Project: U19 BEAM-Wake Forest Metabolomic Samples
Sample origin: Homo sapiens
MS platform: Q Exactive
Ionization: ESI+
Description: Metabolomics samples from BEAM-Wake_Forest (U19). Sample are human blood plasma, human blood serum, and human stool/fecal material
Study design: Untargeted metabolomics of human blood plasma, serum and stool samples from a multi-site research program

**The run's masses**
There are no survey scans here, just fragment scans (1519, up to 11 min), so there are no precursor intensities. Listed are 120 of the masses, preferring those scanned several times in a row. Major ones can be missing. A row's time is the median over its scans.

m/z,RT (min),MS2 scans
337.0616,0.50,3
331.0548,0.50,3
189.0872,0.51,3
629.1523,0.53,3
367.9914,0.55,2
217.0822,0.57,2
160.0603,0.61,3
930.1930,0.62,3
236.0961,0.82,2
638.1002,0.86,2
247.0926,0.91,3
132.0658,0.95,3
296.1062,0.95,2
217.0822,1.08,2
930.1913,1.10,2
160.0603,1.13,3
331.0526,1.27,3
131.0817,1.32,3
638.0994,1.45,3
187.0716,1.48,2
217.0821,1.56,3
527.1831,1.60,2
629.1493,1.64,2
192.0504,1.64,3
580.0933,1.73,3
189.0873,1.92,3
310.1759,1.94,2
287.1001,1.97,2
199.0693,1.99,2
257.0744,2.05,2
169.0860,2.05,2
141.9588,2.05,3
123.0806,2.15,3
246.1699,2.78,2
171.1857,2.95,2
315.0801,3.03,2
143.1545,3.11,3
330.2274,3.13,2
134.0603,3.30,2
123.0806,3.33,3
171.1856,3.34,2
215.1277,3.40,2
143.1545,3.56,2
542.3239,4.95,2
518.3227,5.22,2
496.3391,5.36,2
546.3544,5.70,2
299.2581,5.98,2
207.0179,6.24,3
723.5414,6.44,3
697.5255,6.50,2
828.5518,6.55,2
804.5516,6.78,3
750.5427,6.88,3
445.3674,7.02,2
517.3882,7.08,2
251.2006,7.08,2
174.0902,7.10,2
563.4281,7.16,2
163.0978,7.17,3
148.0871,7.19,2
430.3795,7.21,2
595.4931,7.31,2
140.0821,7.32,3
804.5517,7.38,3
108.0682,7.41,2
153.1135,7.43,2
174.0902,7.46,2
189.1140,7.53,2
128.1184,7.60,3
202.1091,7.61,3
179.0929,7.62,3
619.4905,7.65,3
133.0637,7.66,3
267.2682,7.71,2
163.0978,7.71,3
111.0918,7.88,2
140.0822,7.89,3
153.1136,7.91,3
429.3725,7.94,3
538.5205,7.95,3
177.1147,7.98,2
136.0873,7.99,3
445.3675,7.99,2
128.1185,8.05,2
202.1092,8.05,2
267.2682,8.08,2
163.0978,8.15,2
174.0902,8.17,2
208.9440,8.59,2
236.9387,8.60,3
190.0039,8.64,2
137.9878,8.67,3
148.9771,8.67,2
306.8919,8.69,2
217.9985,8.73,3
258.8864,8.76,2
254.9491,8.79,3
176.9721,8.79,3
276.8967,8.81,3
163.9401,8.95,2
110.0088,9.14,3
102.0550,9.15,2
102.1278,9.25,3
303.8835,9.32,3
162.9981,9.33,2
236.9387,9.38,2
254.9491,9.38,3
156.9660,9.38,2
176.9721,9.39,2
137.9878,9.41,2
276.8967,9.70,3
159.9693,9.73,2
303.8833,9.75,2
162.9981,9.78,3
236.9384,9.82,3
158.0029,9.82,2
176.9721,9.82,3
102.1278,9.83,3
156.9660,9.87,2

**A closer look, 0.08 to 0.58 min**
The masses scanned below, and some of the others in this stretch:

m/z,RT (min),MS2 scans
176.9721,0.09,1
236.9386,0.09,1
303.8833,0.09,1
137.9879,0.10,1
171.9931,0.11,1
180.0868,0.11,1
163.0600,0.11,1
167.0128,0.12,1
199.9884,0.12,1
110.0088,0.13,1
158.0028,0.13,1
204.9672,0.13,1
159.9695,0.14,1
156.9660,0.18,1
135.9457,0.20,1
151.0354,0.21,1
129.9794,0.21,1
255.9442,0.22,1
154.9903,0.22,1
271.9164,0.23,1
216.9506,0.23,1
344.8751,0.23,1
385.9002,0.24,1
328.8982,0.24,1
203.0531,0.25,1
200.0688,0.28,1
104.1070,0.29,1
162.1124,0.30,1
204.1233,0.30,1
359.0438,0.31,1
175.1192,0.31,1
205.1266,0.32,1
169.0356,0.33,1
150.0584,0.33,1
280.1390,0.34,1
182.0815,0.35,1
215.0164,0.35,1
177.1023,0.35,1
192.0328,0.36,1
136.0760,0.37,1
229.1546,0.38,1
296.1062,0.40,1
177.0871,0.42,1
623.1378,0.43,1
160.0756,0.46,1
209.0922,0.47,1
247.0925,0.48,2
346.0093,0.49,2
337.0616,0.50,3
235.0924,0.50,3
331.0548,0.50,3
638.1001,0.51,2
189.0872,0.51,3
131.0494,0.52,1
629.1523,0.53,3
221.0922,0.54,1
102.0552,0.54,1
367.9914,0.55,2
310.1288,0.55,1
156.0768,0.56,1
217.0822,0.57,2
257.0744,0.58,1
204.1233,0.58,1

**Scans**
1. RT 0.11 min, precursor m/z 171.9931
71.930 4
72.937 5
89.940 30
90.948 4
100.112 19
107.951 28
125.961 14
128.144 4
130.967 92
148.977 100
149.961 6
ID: Reads as inorganic or metal-containing ion.

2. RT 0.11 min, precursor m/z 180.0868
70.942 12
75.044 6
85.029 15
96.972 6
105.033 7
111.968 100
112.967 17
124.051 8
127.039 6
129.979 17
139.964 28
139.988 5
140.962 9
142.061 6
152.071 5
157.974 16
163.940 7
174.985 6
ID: Composition C6H14NO5+; not identified further. A better scan would help confirm this. Much of the strong signal is not assigned to this ion.

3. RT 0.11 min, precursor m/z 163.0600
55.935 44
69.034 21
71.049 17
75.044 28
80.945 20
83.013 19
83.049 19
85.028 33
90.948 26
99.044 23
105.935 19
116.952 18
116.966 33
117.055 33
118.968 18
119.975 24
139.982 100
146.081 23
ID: Composition C6H11O5+; not identified further. Much of the strong signal is not assigned to this ion.

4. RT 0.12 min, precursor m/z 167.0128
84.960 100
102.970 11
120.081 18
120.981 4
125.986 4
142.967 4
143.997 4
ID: Likely calcium adduct ion: CaC5H7N2O2+.

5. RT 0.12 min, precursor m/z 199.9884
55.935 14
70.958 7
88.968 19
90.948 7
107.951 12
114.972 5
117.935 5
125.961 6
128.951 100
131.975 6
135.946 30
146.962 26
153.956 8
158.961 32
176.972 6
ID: Reads as inorganic or metal-containing ion.

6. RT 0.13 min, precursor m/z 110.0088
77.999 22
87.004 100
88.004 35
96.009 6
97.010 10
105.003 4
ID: Likely magnesium adduct ion: MgC3H4NO2+.

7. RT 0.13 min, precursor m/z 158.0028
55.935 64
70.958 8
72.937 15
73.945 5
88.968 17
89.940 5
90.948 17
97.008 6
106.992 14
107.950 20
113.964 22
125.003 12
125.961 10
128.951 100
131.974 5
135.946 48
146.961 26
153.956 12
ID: Reads as inorganic or metal-containing ion.

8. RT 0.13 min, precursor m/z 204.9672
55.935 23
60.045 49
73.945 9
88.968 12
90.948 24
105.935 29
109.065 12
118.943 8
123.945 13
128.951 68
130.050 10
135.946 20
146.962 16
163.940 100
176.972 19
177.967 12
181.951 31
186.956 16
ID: Reads as inorganic or metal-containing ion.

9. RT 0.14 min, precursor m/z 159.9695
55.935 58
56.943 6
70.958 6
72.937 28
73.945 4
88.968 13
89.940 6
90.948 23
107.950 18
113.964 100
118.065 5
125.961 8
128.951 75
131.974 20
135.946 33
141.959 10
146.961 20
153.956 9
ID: Reads as inorganic or metal-containing ion.

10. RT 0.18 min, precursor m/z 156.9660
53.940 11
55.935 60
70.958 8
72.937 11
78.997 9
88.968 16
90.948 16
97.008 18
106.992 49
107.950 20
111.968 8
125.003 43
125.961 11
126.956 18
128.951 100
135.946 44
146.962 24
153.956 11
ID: Reads as inorganic or metal-containing ion.

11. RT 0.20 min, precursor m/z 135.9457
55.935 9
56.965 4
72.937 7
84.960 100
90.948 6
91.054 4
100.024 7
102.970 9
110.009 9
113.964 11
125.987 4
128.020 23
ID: Reads as inorganic or metal-containing ion. A better scan would help confirm this.

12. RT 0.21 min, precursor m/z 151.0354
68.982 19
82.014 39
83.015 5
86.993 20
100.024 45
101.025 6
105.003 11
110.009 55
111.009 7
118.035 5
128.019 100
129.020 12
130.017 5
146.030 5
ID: Likely magnesium adduct ion: MgC5H7N2O2+.

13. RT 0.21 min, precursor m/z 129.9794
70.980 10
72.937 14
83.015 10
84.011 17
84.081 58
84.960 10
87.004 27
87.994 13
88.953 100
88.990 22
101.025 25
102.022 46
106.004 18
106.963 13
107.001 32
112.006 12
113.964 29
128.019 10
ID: Likely nickel adduct ion: NiC3H6NO+.

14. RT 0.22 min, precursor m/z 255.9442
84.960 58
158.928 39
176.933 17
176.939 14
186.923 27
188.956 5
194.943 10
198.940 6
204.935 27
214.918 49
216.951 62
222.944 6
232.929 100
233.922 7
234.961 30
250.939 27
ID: Reads as inorganic or metal-containing ion.

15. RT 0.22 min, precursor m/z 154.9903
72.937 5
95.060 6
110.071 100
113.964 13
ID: Reads as inorganic or metal-containing ion.

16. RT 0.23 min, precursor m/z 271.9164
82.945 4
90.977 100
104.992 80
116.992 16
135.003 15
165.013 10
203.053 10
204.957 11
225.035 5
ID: Reads as inorganic or metal-containing ion. A better scan would help confirm this.

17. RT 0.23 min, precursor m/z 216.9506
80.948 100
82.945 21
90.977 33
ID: Reads as inorganic or metal-containing ion.

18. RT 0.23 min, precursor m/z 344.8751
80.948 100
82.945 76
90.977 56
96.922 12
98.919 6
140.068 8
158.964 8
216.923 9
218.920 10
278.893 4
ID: Reads as inorganic or metal-containing ion.

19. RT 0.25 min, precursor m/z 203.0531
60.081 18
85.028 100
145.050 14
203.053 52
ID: Best ion formula, uncertain: C6H12NaO6+.
Annotated peaks: 85.028 C4H5O2+ | 145.050 C6H9O4+ | 203.053 C6H12NaO6+ (precursor)

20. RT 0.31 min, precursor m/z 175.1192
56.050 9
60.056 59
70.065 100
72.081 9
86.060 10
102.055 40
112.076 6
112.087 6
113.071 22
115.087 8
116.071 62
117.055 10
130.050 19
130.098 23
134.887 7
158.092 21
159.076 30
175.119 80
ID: Tentative: Arginine (C6H14N4O2, [M+H]+), N=C(N)NCCCC(N)C(=O)O, or a close isomer. Compound class: Organic acids and derivatives > Carboxylic acids and derivatives.
Annotated peaks: 70.065 C4H8N+ | 72.081 C4H10N+ | 112.087 C5H10N3+ loss of CH5NO2 | 113.071 C5H9N2O+ loss of CH6N2O | 115.087 C5H11N2O+ loss of CH4N2O | 116.071 C5H10NO2+ loss of CH5N3 | 130.098 C5H12N3O+ loss of CH3NO | 158.092 C6H12N3O2+ loss of NH3 | 175.119 C6H15N4O2+ (precursor)

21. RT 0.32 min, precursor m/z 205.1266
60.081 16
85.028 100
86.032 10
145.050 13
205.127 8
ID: Composition C9H18NO4+; not identified further. Likely class: Carboxylic acids and derivatives. The selected precursor is its M+1 isotope peak.

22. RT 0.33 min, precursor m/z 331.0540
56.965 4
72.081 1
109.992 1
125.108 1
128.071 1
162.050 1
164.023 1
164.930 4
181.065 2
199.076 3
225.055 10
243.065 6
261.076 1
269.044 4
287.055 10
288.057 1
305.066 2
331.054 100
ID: Best ion formula, uncertain: C10H16KN2O8+. Another ion of the same compound would help confirm this.

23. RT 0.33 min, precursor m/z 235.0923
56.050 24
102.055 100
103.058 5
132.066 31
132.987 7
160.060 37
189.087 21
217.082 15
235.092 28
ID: Likely Ethylenediaminetriacetic acid, O=C(O)CNCCN(CC(=O)O)CC(=O)O (C8H14N2O6, [M+H]+). Likely class: Carboxylic acids and derivatives.
Ranked candidates for C8H14N2O6 [M+H]+: Ethylenediaminetriacetic acid, O=C(O)CNCCN(CC(=O)O)CC(=O)O 0.71 | none of these 0.29
Annotated peaks: 56.050 C3H6N+ | 102.055 C4H8NO2+ (piece *CCNCC(=O)O) | 132.066 C5H10NO3+ | 132.987 C2HN2O5+ | 160.060 C6H10NO4+ (piece *CCN(CC(=O)O)CC(=O)O) | 189.087 C7H13N2O4+ loss of CH2O2 | 217.082 C8H13N2O5+ loss of H2O | 235.092 C8H15N2O6+ (precursor)

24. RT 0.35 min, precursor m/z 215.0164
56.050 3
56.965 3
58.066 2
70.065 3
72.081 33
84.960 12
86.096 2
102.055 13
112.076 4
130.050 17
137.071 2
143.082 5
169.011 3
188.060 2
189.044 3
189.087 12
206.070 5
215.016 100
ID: Best ion formula, uncertain: C6H8NaO7+.

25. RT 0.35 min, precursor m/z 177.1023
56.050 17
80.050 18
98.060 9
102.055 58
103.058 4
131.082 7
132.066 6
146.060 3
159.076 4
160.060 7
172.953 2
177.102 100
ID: Composition C10H13N2O+; not identified further.

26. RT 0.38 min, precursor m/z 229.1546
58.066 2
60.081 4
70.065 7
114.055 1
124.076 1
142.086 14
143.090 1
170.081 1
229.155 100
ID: Likely Tmap, CC(C(=O)N1CCCC1C(=O)[O-])[N+](C)(C)C (C11H21N2O3, [M]+). Likely class: Carboxylic acids and derivatives.
Ranked candidates for C11H20N2O3 [M]+: Tmap, CC(C(=O)N1CCCC1C(=O)[O-])[N+](C)(C)C 0.71 | none of these 0.29
Annotated peaks: 58.066 C3H8N+ | 60.081 C3H10N+ protonated trimethylamine | 70.065 C4H8N+ pyrrolinium (proline/pyrrolidine immonium) | 114.055 C5H8NO2+ | 124.076 C7H10NO+ | 142.086 C7H12NO2+ loss of C4H9NO | 170.081 C8H12NO3+ loss of C3H9N | 229.155 C11H21N2O3+ (precursor)

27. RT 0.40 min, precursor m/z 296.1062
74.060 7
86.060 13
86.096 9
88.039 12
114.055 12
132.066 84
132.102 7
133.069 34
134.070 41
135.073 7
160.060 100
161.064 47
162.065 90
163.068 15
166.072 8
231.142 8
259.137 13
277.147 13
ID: Fragments with one fitting formula: 166.072 C6H8N5O+, 132.102 C6H14NO2+, 132.066 C5H10NO3+, 114.055 C5H8NO2+, 88.039 C3H6NO2+, 86.096 C5H12N+, 86.060 C4H8NO+, 74.060 C3H8NO+.

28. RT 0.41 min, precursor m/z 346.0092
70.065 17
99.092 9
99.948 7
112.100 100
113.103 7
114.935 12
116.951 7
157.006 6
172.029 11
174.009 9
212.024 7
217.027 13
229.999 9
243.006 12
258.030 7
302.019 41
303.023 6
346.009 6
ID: Mass differences fit CO2 to 302.019. Fragments with one fitting formula: 99.092 C5H11N2+, 70.065 C4H8N+.

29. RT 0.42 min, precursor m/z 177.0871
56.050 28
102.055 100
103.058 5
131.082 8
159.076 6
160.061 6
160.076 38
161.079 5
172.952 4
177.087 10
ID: [M+H]+ of C6H12N2O4; best candidate, uncertain: Ethylenediaminediacetic acid, O=C(O)CNCCNCC(=O)O. Likely class: Carboxylic acids and derivatives.
Ranked candidates for C6H12N2O4 [M+H]+: Ethylenediaminediacetic acid, O=C(O)CNCCNCC(=O)O 0.61 | 2-[2-aminoethyl(carboxymethyl)amino]acetic acid, NCCN(CC(=O)O)CC(=O)O 0.11 | none of these 0.28
Annotated peaks: 56.050 C3H6N+ | 102.055 C4H8NO2+ loss of C2H5NO2 | 131.082 C5H11N2O2+ loss of CH2O2 | 159.076 C6H11N2O3+ loss of H2O | 160.061 C6H10NO4+ loss of NH3 | 177.087 C6H13N2O4+ (precursor)

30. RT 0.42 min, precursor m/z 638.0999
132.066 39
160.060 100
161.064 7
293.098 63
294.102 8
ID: Fragments with one fitting formula: 160.060 C6H10NO4+, 132.066 C5H10NO3+.

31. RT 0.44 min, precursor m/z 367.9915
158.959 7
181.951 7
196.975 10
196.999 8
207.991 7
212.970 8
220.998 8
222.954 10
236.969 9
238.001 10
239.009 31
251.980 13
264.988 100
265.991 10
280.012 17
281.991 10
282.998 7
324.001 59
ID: Reads as metal adduct ion.

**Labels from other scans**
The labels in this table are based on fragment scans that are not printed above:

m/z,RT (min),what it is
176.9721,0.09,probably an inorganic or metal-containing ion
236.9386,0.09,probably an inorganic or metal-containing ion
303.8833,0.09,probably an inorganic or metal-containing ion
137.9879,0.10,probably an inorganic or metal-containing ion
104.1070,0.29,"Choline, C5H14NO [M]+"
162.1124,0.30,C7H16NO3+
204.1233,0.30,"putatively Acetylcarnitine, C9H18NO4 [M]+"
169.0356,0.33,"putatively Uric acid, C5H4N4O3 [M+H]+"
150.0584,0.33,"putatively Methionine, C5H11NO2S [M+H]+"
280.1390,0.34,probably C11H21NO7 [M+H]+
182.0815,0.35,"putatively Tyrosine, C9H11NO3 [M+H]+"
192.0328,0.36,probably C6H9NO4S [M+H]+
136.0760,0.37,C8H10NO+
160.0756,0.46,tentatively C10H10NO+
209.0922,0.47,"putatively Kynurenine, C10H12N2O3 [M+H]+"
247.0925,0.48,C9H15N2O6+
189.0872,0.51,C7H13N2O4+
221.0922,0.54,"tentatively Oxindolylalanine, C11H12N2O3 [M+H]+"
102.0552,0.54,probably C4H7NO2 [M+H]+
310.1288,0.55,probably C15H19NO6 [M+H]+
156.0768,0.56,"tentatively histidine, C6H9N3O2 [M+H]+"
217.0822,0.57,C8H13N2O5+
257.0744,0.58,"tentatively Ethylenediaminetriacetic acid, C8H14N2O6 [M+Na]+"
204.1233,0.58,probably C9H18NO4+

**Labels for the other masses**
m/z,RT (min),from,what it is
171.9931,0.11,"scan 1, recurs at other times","probably an inorganic or metal-containing ion (perhaps background, or a peak's tail)"
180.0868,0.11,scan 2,probably C6H14NO5+ (the spectrum may be mixed)
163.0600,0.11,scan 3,probably C6H11O5+ (the spectrum may be mixed)
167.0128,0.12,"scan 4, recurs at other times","probably a calcium adduct ion (perhaps background, or a peak's tail)"
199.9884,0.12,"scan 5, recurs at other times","probably an inorganic or metal-containing ion (perhaps background, or a peak's tail)"
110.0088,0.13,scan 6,probably a magnesium adduct ion
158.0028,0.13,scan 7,probably an inorganic or metal-containing ion
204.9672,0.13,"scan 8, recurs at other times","probably an inorganic or metal-containing ion (perhaps background, or a peak's tail)"
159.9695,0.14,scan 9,probably an inorganic or metal-containing ion
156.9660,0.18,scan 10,probably an inorganic or metal-containing ion
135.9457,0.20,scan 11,probably an inorganic or metal-containing ion
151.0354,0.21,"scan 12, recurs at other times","probably a magnesium adduct ion (perhaps background, or a peak's tail)"
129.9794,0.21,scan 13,probably a nickel adduct ion
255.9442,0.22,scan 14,probably an inorganic or metal-containing ion
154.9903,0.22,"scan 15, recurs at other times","probably an inorganic or metal-containing ion (perhaps background, or a peak's tail)"
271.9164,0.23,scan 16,probably an inorganic or metal-containing ion
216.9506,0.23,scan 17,probably an inorganic or metal-containing ion
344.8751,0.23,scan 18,probably an inorganic or metal-containing ion
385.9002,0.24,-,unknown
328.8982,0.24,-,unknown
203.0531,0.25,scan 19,tentatively C6H12NaO6+
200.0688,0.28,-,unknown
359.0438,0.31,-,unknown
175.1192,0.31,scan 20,"tentatively Arginine or an isomer, C6H14N4O2 [M+H]+"
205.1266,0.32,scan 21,perhaps an isotope peak of C9H18NO4+
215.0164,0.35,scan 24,tentatively C6H8NaO7+
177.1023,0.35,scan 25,probably C10H13N2O+
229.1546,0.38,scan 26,"likely Tmap, C11H21N2O3 [M]+"
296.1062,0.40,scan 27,unknown
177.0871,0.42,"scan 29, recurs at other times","tentatively Ethylenediaminediacetic acid, C6H12N2O4 [M+H]+ (perhaps background, or a peak's tail)"
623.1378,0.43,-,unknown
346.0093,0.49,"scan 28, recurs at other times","unknown (perhaps background, or a peak's tail)"
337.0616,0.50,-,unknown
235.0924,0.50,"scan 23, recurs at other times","likely Ethylenediaminetriacetic acid, C8H14N2O6 [M+H]+ (perhaps background, or a peak's tail)"
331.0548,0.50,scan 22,tentatively C10H16KN2O8+
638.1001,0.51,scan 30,unknown
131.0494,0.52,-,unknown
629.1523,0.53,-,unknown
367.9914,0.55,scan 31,probably a metal adduct ion